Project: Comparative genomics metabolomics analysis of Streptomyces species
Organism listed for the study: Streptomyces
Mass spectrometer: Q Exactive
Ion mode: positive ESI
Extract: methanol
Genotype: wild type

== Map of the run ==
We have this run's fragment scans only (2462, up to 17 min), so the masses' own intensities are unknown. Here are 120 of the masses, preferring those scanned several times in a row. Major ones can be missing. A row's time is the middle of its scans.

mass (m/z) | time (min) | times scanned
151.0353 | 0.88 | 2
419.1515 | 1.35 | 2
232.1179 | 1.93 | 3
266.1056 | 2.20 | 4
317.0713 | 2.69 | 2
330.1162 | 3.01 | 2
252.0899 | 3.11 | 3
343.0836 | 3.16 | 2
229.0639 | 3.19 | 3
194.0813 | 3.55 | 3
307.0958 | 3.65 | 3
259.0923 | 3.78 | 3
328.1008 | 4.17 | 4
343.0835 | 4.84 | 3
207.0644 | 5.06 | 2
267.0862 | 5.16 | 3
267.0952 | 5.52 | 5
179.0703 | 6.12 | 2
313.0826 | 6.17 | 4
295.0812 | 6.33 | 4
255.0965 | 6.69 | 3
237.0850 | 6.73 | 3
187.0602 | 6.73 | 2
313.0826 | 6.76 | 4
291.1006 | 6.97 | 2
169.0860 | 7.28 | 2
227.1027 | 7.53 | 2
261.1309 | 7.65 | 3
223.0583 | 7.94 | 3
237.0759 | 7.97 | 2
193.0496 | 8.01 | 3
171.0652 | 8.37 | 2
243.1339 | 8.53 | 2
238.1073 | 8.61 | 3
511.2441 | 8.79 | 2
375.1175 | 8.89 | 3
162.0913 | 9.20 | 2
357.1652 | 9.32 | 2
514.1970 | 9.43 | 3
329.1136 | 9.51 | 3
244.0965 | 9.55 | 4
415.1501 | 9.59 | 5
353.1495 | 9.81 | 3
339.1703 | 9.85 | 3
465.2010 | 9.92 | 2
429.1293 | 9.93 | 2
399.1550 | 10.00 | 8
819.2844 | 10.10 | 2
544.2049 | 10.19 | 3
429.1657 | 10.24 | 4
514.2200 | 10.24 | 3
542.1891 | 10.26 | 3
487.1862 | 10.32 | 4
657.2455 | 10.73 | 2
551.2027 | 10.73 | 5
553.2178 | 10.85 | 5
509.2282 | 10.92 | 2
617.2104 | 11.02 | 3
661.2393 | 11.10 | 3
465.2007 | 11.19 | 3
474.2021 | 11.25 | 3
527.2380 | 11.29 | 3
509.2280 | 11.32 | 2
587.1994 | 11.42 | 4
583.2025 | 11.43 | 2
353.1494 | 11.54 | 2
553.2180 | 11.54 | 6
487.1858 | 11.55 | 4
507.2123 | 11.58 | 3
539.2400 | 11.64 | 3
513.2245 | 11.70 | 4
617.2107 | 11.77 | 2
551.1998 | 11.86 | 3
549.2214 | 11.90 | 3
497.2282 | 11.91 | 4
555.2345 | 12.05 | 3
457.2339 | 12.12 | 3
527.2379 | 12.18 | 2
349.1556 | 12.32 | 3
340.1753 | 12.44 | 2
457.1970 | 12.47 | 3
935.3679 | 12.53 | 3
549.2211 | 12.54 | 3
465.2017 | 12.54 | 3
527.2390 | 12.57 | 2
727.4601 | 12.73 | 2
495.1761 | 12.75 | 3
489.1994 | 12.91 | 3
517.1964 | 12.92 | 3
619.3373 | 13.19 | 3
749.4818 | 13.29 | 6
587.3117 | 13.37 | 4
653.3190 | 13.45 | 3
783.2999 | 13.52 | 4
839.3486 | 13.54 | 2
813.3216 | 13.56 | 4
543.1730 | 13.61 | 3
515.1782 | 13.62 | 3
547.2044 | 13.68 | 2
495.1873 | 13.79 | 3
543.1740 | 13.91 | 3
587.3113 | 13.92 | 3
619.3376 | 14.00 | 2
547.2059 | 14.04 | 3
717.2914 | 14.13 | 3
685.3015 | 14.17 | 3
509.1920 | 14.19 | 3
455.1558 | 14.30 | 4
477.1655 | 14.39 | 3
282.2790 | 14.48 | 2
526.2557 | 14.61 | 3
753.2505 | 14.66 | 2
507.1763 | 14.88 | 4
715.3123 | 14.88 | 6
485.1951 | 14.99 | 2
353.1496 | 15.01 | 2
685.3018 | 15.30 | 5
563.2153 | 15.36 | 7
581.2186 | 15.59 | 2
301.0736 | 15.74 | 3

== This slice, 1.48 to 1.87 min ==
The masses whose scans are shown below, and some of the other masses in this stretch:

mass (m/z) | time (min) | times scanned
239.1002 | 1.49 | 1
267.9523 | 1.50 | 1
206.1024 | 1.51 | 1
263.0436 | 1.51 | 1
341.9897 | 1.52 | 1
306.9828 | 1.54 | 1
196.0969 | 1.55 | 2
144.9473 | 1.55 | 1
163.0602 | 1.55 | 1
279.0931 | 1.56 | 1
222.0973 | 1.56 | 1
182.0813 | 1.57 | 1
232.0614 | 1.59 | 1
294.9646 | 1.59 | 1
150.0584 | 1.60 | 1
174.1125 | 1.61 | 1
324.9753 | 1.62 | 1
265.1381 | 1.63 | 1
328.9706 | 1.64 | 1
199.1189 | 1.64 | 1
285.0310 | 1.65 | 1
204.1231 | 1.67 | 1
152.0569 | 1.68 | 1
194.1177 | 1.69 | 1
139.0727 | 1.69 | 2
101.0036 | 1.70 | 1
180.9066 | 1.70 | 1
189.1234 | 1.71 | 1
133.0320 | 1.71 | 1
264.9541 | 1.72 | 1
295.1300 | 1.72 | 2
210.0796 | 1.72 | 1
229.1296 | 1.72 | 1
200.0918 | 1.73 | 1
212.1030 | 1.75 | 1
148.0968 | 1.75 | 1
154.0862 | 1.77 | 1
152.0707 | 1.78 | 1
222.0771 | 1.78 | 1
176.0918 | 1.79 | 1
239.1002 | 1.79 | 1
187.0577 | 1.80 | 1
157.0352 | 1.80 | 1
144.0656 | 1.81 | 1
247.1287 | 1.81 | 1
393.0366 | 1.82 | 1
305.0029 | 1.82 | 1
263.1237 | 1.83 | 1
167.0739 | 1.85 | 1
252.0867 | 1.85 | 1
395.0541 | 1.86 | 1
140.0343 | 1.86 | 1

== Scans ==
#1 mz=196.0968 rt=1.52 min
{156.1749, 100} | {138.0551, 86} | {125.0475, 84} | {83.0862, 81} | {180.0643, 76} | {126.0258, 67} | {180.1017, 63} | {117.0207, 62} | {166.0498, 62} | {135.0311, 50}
Tentative composition C10H14NO3+.
Peak assignments:
  m/z 166.0498 C8H8NO3+ (C2H6 lost)
  m/z 138.0551 C7H8NO2+ (C3H6O lost)
  m/z 135.0311 C7H5NO2+•
  m/z 125.0475 C6H7NO2+•
  m/z 83.0862 C6H11+

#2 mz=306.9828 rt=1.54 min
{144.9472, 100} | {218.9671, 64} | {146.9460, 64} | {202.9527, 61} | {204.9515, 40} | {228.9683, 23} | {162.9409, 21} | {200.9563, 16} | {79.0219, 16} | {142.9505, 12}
Likely inorganic or metal-containing ion.

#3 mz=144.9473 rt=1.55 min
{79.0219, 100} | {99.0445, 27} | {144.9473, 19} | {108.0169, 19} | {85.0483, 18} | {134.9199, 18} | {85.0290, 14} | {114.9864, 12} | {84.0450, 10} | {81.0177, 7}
No confident match or formula.

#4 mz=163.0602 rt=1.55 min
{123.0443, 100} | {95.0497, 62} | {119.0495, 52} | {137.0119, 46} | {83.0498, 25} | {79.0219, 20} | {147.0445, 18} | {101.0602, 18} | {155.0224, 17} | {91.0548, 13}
Tentative composition C6H11O5+. This scan alone may not settle the call. Some main peaks are unassigned, so the spectrum may be mixed.

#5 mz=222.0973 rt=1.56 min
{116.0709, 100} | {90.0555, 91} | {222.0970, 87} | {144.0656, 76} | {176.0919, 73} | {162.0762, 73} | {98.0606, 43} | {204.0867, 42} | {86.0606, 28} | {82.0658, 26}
C8H16NO6+; most likely C8H15NO6 as [M+H]+. No structure assigned.
Peak assignments:
  m/z 222.0970 C8H16NO6+ (precursor)
  m/z 204.0867 C8H14NO5+ (H2O lost)
  m/z 176.0919 C7H14NO4+ (CH2O2 lost)
  m/z 162.0762 C6H12NO4+ (C2H4O2 lost)
  m/z 144.0656 C6H10NO3+ (C2H6O3 lost)
  m/z 116.0709 C5H10NO2+
  m/z 98.0606 C5H8NO+
  m/z 90.0555 C3H8NO2+
  m/z 86.0606 C4H8NO+
  m/z 82.0658 C5H8N+

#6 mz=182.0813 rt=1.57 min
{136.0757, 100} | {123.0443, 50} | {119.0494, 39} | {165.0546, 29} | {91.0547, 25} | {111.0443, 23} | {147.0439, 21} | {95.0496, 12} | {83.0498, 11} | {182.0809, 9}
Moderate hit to Tyrosine, NC(Cc1ccc(O)cc1)C(=O)O; C9H11NO3 as [M+H]+. The formula is firmer than the structure.
Peak assignments:
  m/z 182.0809 C9H12NO3+ (precursor)
  m/z 165.0546 C9H9O3+ (NH3 lost)
  m/z 147.0439 C9H7O2+ (H2O + NH3 lost)
  m/z 136.0757 C8H10NO+ (CH2O2 lost)
  m/z 123.0443 C7H7O2+ (C2H5NO lost)
  m/z 119.0494 C8H7O+ (CH5NO2 lost)
  m/z 95.0496 C6H7O+ (C3H5NO2 lost)
  m/z 91.0547 C7H7+ (C2H5NO3 lost)

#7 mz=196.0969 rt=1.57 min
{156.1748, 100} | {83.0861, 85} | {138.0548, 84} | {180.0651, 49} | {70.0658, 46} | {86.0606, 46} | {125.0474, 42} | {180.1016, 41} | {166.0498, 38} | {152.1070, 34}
Tentative composition C10H14NO3+.
Peak assignments:
  m/z 180.0651 C9H10NO3+ (CH4 lost)
  m/z 166.0498 C8H8NO3+ (C2H6 lost)
  m/z 152.1070 C9H14NO+ (CO2 lost)
  m/z 138.0548 C7H8NO2+ (C3H6O lost)
  m/z 125.0474 C6H7NO2+•
  m/z 86.0606 C4H8NO+
  m/z 83.0861 C6H11+
  m/z 70.0658 C4H8N+

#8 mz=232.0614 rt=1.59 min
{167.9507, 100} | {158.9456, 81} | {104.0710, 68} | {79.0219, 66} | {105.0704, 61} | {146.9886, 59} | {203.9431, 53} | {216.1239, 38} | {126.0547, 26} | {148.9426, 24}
The ion is C7H15NNaO4S+. This scan alone may not settle the call. Some main peaks are unassigned, so the spectrum may be mixed.

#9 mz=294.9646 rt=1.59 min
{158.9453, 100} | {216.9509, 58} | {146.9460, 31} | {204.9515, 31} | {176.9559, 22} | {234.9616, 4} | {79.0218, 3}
Likely inorganic or metal-containing ion.

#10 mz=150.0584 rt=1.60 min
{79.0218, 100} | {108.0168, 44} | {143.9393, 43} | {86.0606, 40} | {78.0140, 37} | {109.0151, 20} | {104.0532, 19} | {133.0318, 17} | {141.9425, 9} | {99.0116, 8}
Tentative composition C5H12NO2S+.
Peak assignments:
  m/z 133.0318 C5H9O2S+ (NH3 lost)
  m/z 104.0532 C4H10NS+ (CH2O2 lost)
  m/z 86.0606 C4H8NO+ (CH4OS lost)
  m/z 79.0218 C2H7OS+ (C3H5NO lost)

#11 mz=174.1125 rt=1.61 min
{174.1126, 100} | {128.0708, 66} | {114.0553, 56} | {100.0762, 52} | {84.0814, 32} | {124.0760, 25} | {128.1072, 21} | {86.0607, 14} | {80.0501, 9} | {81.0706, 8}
C8H16NO3+; most likely C8H15NO3 as [M+H]+. No structure assigned.
Peak assignments:
  m/z 174.1126 C8H16NO3+ (precursor)
  m/z 128.1072 C7H14NO+ (CH2O2 lost)
  m/z 128.0708 C6H10NO2+ (C2H6O lost)
  m/z 124.0760 C7H10NO+
  m/z 114.0553 C5H8NO2+ (C3H8O lost)
  m/z 100.0762 C5H10NO+ (C3H6O2 lost)
  m/z 86.0607 C4H8NO+ (C4H8O2 lost)
  m/z 84.0814 C5H10N+ (C3H6O3 lost)
  m/z 81.0706 C6H9+ (C2H7NO3 lost)
  m/z 80.0501 C5H6N+
Possible structures for C8H15NO3 [M+H]+ (probability):
  CC(=O)CC(C)NC(C)C(=O)O 0.15
  1-(2-hydroxyethylamino)cyclopentane-1-carboxylic acid, O=C(O)C1(NCCO)CCCC1 0.08
  N-acetyl-l-leucine, CC(=O)NC(CC(C)C)C(=O)O 0.06
  CC(O)C(NC1CCC1)C(=O)O (in silico) 0.05
  none of these 0.66

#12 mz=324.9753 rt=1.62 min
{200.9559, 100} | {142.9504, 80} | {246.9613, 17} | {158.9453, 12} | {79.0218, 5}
Likely inorganic or metal-containing ion.

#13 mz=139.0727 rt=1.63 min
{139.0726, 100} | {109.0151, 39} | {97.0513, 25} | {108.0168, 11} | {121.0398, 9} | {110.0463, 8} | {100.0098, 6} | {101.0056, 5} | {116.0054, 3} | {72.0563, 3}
The ion is C4H7N6+. May be an in-source fragment.

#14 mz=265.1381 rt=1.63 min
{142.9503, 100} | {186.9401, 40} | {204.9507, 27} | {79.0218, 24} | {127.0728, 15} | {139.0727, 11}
Tentative composition C7H13N12+. This scan alone may not settle the call. Some main peaks are unassigned, so the spectrum may be mixed.

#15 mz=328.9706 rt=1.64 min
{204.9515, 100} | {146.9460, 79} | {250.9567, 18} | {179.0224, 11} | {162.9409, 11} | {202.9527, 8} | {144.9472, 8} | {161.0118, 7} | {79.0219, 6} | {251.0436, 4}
Likely inorganic or metal-containing ion.

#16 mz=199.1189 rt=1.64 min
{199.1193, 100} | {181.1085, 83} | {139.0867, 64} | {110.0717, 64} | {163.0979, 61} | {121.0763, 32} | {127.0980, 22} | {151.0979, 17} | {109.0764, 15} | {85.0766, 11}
The ion is C8H15N4O2+.
Peak assignments:
  m/z 199.1193 C8H15N4O2+ (precursor)
  m/z 181.1085 C8H13N4O+ (H2O lost)
  m/z 163.0979 C8H11N4+ (2 H2O lost)
  m/z 151.0979 C7H11N4+ (CH4O2 lost)
  m/z 139.0867 C7H11N2O+ (CH4N2O lost)
  m/z 127.0980 C5H11N4+ (C3H4O2 lost)
  m/z 121.0763 C7H9N2+ (CH6N2O2 lost)
  m/z 110.0717 C5H8N3+ (C3H7NO2 lost)
  m/z 109.0764 C6H9N2+ (C2H6N2O2 lost)
  m/z 85.0766 C4H9N2+

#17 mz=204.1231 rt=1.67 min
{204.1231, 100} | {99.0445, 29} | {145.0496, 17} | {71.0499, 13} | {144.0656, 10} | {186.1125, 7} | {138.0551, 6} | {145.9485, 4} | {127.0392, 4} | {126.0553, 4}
The ion is C9H18NO4+.
Peak assignments:
  m/z 204.1231 C9H18NO4+ (precursor)
  m/z 186.1125 C9H16NO3+ (H2O lost)
  m/z 145.0496 C6H9O4+ (C3H9N lost)
  m/z 144.0656 C6H10NO3+ (C3H8O lost)
  m/z 138.0551 C7H8NO2+
  m/z 127.0392 C6H7O3+
  m/z 126.0553 C6H8NO2+
  m/z 99.0445 C5H7O2+
  m/z 71.0499 C4H7O+

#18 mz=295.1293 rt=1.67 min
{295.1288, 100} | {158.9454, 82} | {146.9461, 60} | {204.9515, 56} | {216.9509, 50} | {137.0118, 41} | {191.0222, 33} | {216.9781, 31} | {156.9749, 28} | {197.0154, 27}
Unassigned.

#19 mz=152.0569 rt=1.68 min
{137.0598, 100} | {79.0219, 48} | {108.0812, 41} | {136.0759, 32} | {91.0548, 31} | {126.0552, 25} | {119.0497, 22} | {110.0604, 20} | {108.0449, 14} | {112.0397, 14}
The ion is C5H6N5O+. This scan alone may not settle the call. Some main peaks are unassigned, so the spectrum may be mixed.

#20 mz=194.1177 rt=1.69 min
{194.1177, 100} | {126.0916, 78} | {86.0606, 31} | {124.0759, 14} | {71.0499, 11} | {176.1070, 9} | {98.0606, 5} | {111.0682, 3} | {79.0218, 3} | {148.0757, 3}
C11H16NO2+; most likely C11H15NO2 as [M+H]+. No structure assigned.
Peak assignments:
  m/z 194.1177 C11H16NO2+ (precursor)
  m/z 176.1070 C11H14NO+ (H2O lost)
  m/z 126.0916 C7H12NO+ (C4H4O lost)
  m/z 124.0759 C7H10NO+ (C4H6O lost)
  m/z 98.0606 C5H8NO+ (C6H8O lost)
  m/z 86.0606 C4H8NO+
  m/z 71.0499 C4H7O+

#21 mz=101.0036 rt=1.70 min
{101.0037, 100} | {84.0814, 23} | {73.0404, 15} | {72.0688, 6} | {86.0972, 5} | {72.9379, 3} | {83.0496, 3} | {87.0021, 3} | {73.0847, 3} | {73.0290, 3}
Not annotated.

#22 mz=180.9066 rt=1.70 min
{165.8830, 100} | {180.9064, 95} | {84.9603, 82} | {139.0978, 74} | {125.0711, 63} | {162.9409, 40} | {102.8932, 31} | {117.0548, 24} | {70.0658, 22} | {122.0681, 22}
No annotation.

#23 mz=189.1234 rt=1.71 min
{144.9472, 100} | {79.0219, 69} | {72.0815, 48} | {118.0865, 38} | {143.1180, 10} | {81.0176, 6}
C8H17N2O3+; most likely C8H16N2O3 as [M+H]+. No structure assigned. Some main peaks are unassigned, so the spectrum may be mixed.

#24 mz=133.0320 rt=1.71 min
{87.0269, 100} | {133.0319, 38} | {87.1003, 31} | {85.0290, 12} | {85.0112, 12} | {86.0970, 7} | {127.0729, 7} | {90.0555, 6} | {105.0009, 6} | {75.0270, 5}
C5H9O2S+; most likely C5H8O2S as [M+H]+. No structure assigned.
Peak assignments:
  m/z 133.0319 C5H9O2S+ (precursor)
  m/z 105.0009 C3H5O2S+ (C2H4 lost)
  m/z 87.0269 C4H7S+ (CH2O2 lost)
  m/z 85.0290 C4H5O2+ (CH4S lost)
  m/z 85.0112 C4H5S+ (CH4O2 lost)
  m/z 75.0270 C3H7S+ (C2H2O2 lost)
Possible structures for C5H8O2S [M+H]+ (probability):
  3-methylsulfanyloxolan-2-one, CSC1CCOC1=O 0.49
  C=CCOC(=O)SC (in silico) 0.04
  none of these 0.47

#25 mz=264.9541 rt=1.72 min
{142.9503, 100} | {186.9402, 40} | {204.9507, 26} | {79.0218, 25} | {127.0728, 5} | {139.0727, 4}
Likely inorganic or metal-containing ion.

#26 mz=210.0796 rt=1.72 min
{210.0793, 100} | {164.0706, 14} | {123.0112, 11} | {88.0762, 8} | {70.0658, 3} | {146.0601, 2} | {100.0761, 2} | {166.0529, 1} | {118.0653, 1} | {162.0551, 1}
The ion is C7H16NO4S+.
Peak assignments:
  m/z 210.0793 C7H16NO4S+ (precursor)
  m/z 166.0529 C5H12NO3S+ (C2H4O lost)
  m/z 123.0112 C3H7O3S+ (C4H9NO lost)
  m/z 100.0761 C5H10NO+
  m/z 88.0762 C4H10NO+
  m/z 70.0658 C4H8N+

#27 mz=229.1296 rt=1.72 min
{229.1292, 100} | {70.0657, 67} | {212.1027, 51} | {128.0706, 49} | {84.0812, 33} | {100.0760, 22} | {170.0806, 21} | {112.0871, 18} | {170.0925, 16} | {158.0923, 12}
C9H17N4O3+; most likely C9H16N4O3 as [M+H]+. No structure assigned.
Peak assignments:
  m/z 229.1292 C9H17N4O3+ (precursor)
  m/z 212.1027 C9H14N3O3+ (NH3 lost)
  m/z 170.0925 C7H12N3O2+ (C2H5NO lost)
  m/z 170.0806 C8H12NO3+ (CH5N3 lost)
  m/z 158.0923 C6H12N3O2+ (C3H5NO lost)
  m/z 128.0706 C6H10NO2+
  m/z 112.0871 C5H10N3+
  m/z 100.0760 C5H10NO+
  m/z 84.0812 C5H10N+
  m/z 70.0657 C4H8N+

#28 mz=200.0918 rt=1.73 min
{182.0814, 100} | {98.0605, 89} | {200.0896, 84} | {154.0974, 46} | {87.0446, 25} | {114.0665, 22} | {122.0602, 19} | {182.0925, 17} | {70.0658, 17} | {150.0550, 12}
Losses from the precursor: H2O to 182.0814. By mass alone: 154.0974 C7H12N3O+, 122.0602 C7H8NO+, 98.0605 C5H8NO+, 87.0446 C4H7O2+.

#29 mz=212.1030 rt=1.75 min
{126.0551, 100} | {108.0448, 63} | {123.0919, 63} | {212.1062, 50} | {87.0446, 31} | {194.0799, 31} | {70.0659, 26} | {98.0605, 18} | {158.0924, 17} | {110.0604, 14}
Elutes with scan 27, and the two masses fit one molecule, C9H16N4O3, as [M+H]+ there and [M+H-NH3]+ here. The ion is then C9H14N3O3+.
Peak assignments:
  m/z 158.0924 C6H12N3O2+ (C3H2O lost)
  m/z 126.0551 C6H8NO2+ (C3H6N2O lost)
  m/z 123.0919 C7H11N2+ (C2H3NO3 lost)
  m/z 110.0604 C6H8NO+
  m/z 108.0448 C6H6NO+
  m/z 98.0605 C5H8NO+
  m/z 87.0446 C4H7O2+
  m/z 70.0659 C4H8N+

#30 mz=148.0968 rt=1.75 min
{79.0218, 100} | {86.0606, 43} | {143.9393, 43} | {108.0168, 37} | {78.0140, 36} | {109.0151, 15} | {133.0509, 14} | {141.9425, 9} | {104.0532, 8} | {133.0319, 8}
Tentative composition C6H14NO3+. Some main peaks are unassigned, so the spectrum may be mixed.

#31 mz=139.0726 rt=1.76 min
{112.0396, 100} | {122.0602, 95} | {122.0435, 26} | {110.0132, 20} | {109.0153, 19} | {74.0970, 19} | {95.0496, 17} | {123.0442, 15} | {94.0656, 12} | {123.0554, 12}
Tentative composition C4H7N6+. This spectrum alone may not be enough to confirm it. Some main peaks are unassigned, so the spectrum may be mixed.

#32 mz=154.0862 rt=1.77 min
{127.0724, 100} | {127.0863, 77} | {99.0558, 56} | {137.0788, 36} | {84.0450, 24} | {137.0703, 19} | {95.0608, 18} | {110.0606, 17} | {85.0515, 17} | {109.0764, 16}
Tentative composition C8H12NO2+. Some main peaks are unassigned, so the spectrum may be mixed.

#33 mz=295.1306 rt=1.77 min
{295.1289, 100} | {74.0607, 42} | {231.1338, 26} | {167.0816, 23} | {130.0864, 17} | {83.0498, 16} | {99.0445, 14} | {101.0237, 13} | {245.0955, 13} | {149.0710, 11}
By mass alone: 167.0816 C8H11N2O2+, 149.0710 C8H9N2O+, 130.0864 C6H12NO2+, 101.0237 C4H5O3+, 99.0445 C5H7O2+, 83.0498 C5H7O+.

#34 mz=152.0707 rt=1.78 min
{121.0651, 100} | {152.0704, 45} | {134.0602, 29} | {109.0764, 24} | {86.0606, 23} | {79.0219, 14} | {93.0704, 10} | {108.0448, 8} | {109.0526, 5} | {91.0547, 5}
The ion is C8H10NO2+.

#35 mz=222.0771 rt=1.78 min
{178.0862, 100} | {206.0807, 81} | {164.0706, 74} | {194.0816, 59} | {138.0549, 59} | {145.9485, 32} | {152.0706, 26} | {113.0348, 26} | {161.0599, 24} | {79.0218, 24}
Losses from the precursor: CO to 194.0816. By mass alone: 152.0706 C8H10NO2+, 138.0549 C7H8NO2+, 113.0348 C4H5N2O2+.

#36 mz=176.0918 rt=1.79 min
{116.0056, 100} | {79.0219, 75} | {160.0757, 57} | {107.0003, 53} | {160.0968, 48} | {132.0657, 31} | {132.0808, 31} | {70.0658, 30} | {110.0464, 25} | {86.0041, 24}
C7H14NO4+; most likely C7H13NO4 as [M+H]+. No structure assigned. Some main peaks are unassigned, so the spectrum may be mixed.

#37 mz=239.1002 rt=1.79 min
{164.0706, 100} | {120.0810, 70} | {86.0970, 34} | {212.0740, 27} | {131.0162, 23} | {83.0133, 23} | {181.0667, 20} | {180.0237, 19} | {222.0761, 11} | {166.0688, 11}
C9H16N2NaO4+; most likely C9H16N2O4 as [M+Na]+. No structure assigned. This scan alone may not settle the call.
Peak assignments:
  m/z 164.0706 C9H10NO2+
  m/z 120.0810 C8H10N+
  m/z 86.0970 C5H12N+
  m/z 83.0133 C4H3O2+
Possible structures for C9H16N2O4 [M+Na]+ (probability):
  2,5-Bis(acetylamino)pentanoic acid, CC(=O)NCCCC(NC(C)=O)C(=O)O 0.08
  CC(CC(N)=O)N1CC(O)CC1C(=O)O 0.07
  none of these 0.85

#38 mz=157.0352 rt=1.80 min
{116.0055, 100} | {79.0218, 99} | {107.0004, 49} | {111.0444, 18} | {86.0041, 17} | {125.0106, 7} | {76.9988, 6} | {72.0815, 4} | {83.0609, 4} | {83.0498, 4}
Tentative composition C4H13O2S2+. This spectrum alone may not be enough to confirm it. Some main peaks are unassigned, so the spectrum may be mixed.

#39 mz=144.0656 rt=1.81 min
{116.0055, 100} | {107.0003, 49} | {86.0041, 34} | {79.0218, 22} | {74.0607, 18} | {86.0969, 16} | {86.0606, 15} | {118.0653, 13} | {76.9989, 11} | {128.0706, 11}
The ion is C6H10NO3+. This scan alone may not settle the call. Some main peaks are unassigned, so the spectrum may be mixed.

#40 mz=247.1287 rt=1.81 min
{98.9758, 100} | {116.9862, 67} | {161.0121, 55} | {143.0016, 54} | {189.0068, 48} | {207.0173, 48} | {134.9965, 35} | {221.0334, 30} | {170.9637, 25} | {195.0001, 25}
Tentative composition C10H19N2O5+. This scan alone may not settle the call. Some main peaks are unassigned, so the spectrum may be mixed.

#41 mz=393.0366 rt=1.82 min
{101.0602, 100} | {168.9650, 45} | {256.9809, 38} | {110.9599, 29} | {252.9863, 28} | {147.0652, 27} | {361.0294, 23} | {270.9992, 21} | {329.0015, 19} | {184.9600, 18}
Tentative composition C15H22BrO5S+.
Peak assignments:
  m/z 256.9809 C10H10BrO3+
  m/z 252.9863 C11H10BrO2+
  m/z 184.9600 C7H6BrO+
  m/z 168.9650 C7H6Br+
  m/z 147.0652 C6H11O4+
  m/z 101.0602 C5H9O2+

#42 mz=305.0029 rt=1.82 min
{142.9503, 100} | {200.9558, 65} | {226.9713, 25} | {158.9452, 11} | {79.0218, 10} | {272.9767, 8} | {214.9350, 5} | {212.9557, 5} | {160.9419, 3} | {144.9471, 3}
Likely inorganic or metal-containing ion.

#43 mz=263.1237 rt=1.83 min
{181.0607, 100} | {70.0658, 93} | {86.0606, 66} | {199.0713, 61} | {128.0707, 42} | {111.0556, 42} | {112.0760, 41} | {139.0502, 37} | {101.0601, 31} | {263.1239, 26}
C10H19N2O6+; most likely C10H18N2O6 as [M+H]+. No structure assigned.
Peak assignments:
  m/z 263.1239 C10H19N2O6+ (precursor)
  m/z 199.0713 C8H11N2O4+
  m/z 181.0607 C8H9N2O3+
  m/z 139.0502 C6H7N2O2+
  m/z 128.0707 C6H10NO2+
  m/z 112.0760 C6H10NO+
  m/z 111.0556 C5H7N2O+
  m/z 101.0601 C5H9O2+
  m/z 86.0606 C4H8NO+
  m/z 70.0658 C4H8N+

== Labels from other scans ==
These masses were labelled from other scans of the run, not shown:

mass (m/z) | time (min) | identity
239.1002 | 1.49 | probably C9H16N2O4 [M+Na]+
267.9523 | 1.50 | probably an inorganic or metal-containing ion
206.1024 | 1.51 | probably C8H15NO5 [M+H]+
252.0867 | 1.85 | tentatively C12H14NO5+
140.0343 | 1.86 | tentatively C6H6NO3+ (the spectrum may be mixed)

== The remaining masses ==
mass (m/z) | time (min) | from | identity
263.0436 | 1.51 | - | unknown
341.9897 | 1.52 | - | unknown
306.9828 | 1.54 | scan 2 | probably an inorganic or metal-containing ion
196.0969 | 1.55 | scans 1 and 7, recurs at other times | tentatively C10H14NO3+ (perhaps background, or a peak's tail)
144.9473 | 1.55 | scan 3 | unknown
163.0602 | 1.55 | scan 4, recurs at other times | tentatively C6H11O5+ (the spectrum may be mixed) (perhaps background, or a peak's tail)
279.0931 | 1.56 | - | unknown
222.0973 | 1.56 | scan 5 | probably C8H15NO6 [M+H]+
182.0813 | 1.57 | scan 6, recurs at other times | tentatively Tyrosine or an isomer, C9H11NO3 [M+H]+ (perhaps background, or a peak's tail)
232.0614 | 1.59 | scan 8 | probably C7H15NNaO4S+ (the spectrum may be mixed)
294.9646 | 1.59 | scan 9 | probably an inorganic or metal-containing ion
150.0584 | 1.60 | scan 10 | tentatively C5H12NO2S+
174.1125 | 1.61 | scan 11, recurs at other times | probably C8H15NO3 [M+H]+ (perhaps background, or a peak's tail)
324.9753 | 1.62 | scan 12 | probably an inorganic or metal-containing ion
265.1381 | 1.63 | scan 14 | tentatively C7H13N12+ (the spectrum may be mixed)
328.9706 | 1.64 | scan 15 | probably an inorganic or metal-containing ion
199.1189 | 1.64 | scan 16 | C8H15N4O2+
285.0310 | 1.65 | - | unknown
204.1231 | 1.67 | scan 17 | C9H18NO4+
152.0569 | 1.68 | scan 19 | probably C5H6N5O+ (the spectrum may be mixed)
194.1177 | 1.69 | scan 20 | probably C11H15NO2 [M+H]+
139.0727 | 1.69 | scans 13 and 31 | probably C4H7N6+
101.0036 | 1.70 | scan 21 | unknown
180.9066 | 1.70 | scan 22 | unknown
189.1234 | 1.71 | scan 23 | probably C8H16N2O3 [M+H]+ (the spectrum may be mixed)
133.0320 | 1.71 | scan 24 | probably C5H8O2S [M+H]+
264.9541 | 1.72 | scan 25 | probably an inorganic or metal-containing ion
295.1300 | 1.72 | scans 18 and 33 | unknown
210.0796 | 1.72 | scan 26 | C7H16NO4S+
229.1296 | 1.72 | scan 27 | probably C9H16N4O3 [M+H]+
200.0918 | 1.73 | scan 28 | unknown
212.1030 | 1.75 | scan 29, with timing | probably [M+H-NH3]+ of the molecule that gives 229.1296 (C9H16N4O3)
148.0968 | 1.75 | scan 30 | tentatively C6H14NO3+ (the spectrum may be mixed)
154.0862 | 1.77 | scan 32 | tentatively C8H12NO2+ (the spectrum may be mixed)
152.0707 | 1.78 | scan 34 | probably C8H10NO2+
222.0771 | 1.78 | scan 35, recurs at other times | unknown (perhaps background, or a peak's tail)
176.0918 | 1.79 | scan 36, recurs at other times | probably C7H13NO4 [M+H]+ (the spectrum may be mixed) (perhaps background, or a peak's tail)
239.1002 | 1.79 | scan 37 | probably C9H16N2O4 [M+Na]+
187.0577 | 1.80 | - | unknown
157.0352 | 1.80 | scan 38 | tentatively C4H13O2S2+ (the spectrum may be mixed)
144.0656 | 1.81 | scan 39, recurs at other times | probably C6H10NO3+ (the spectrum may be mixed) (perhaps background, or a peak's tail)
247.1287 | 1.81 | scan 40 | tentatively C10H19N2O5+ (the spectrum may be mixed)
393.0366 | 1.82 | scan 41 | tentatively C15H22BrO5S+
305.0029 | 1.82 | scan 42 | probably an inorganic or metal-containing ion
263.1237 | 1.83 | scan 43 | probably C10H18N2O6 [M+H]+
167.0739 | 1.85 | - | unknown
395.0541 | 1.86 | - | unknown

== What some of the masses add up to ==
- At 1.72 min, 2 masses probably come from one molecule, C9H16N4O3: 229.1296 [M+H]+ and 212.1030 [M+H-NH3]+.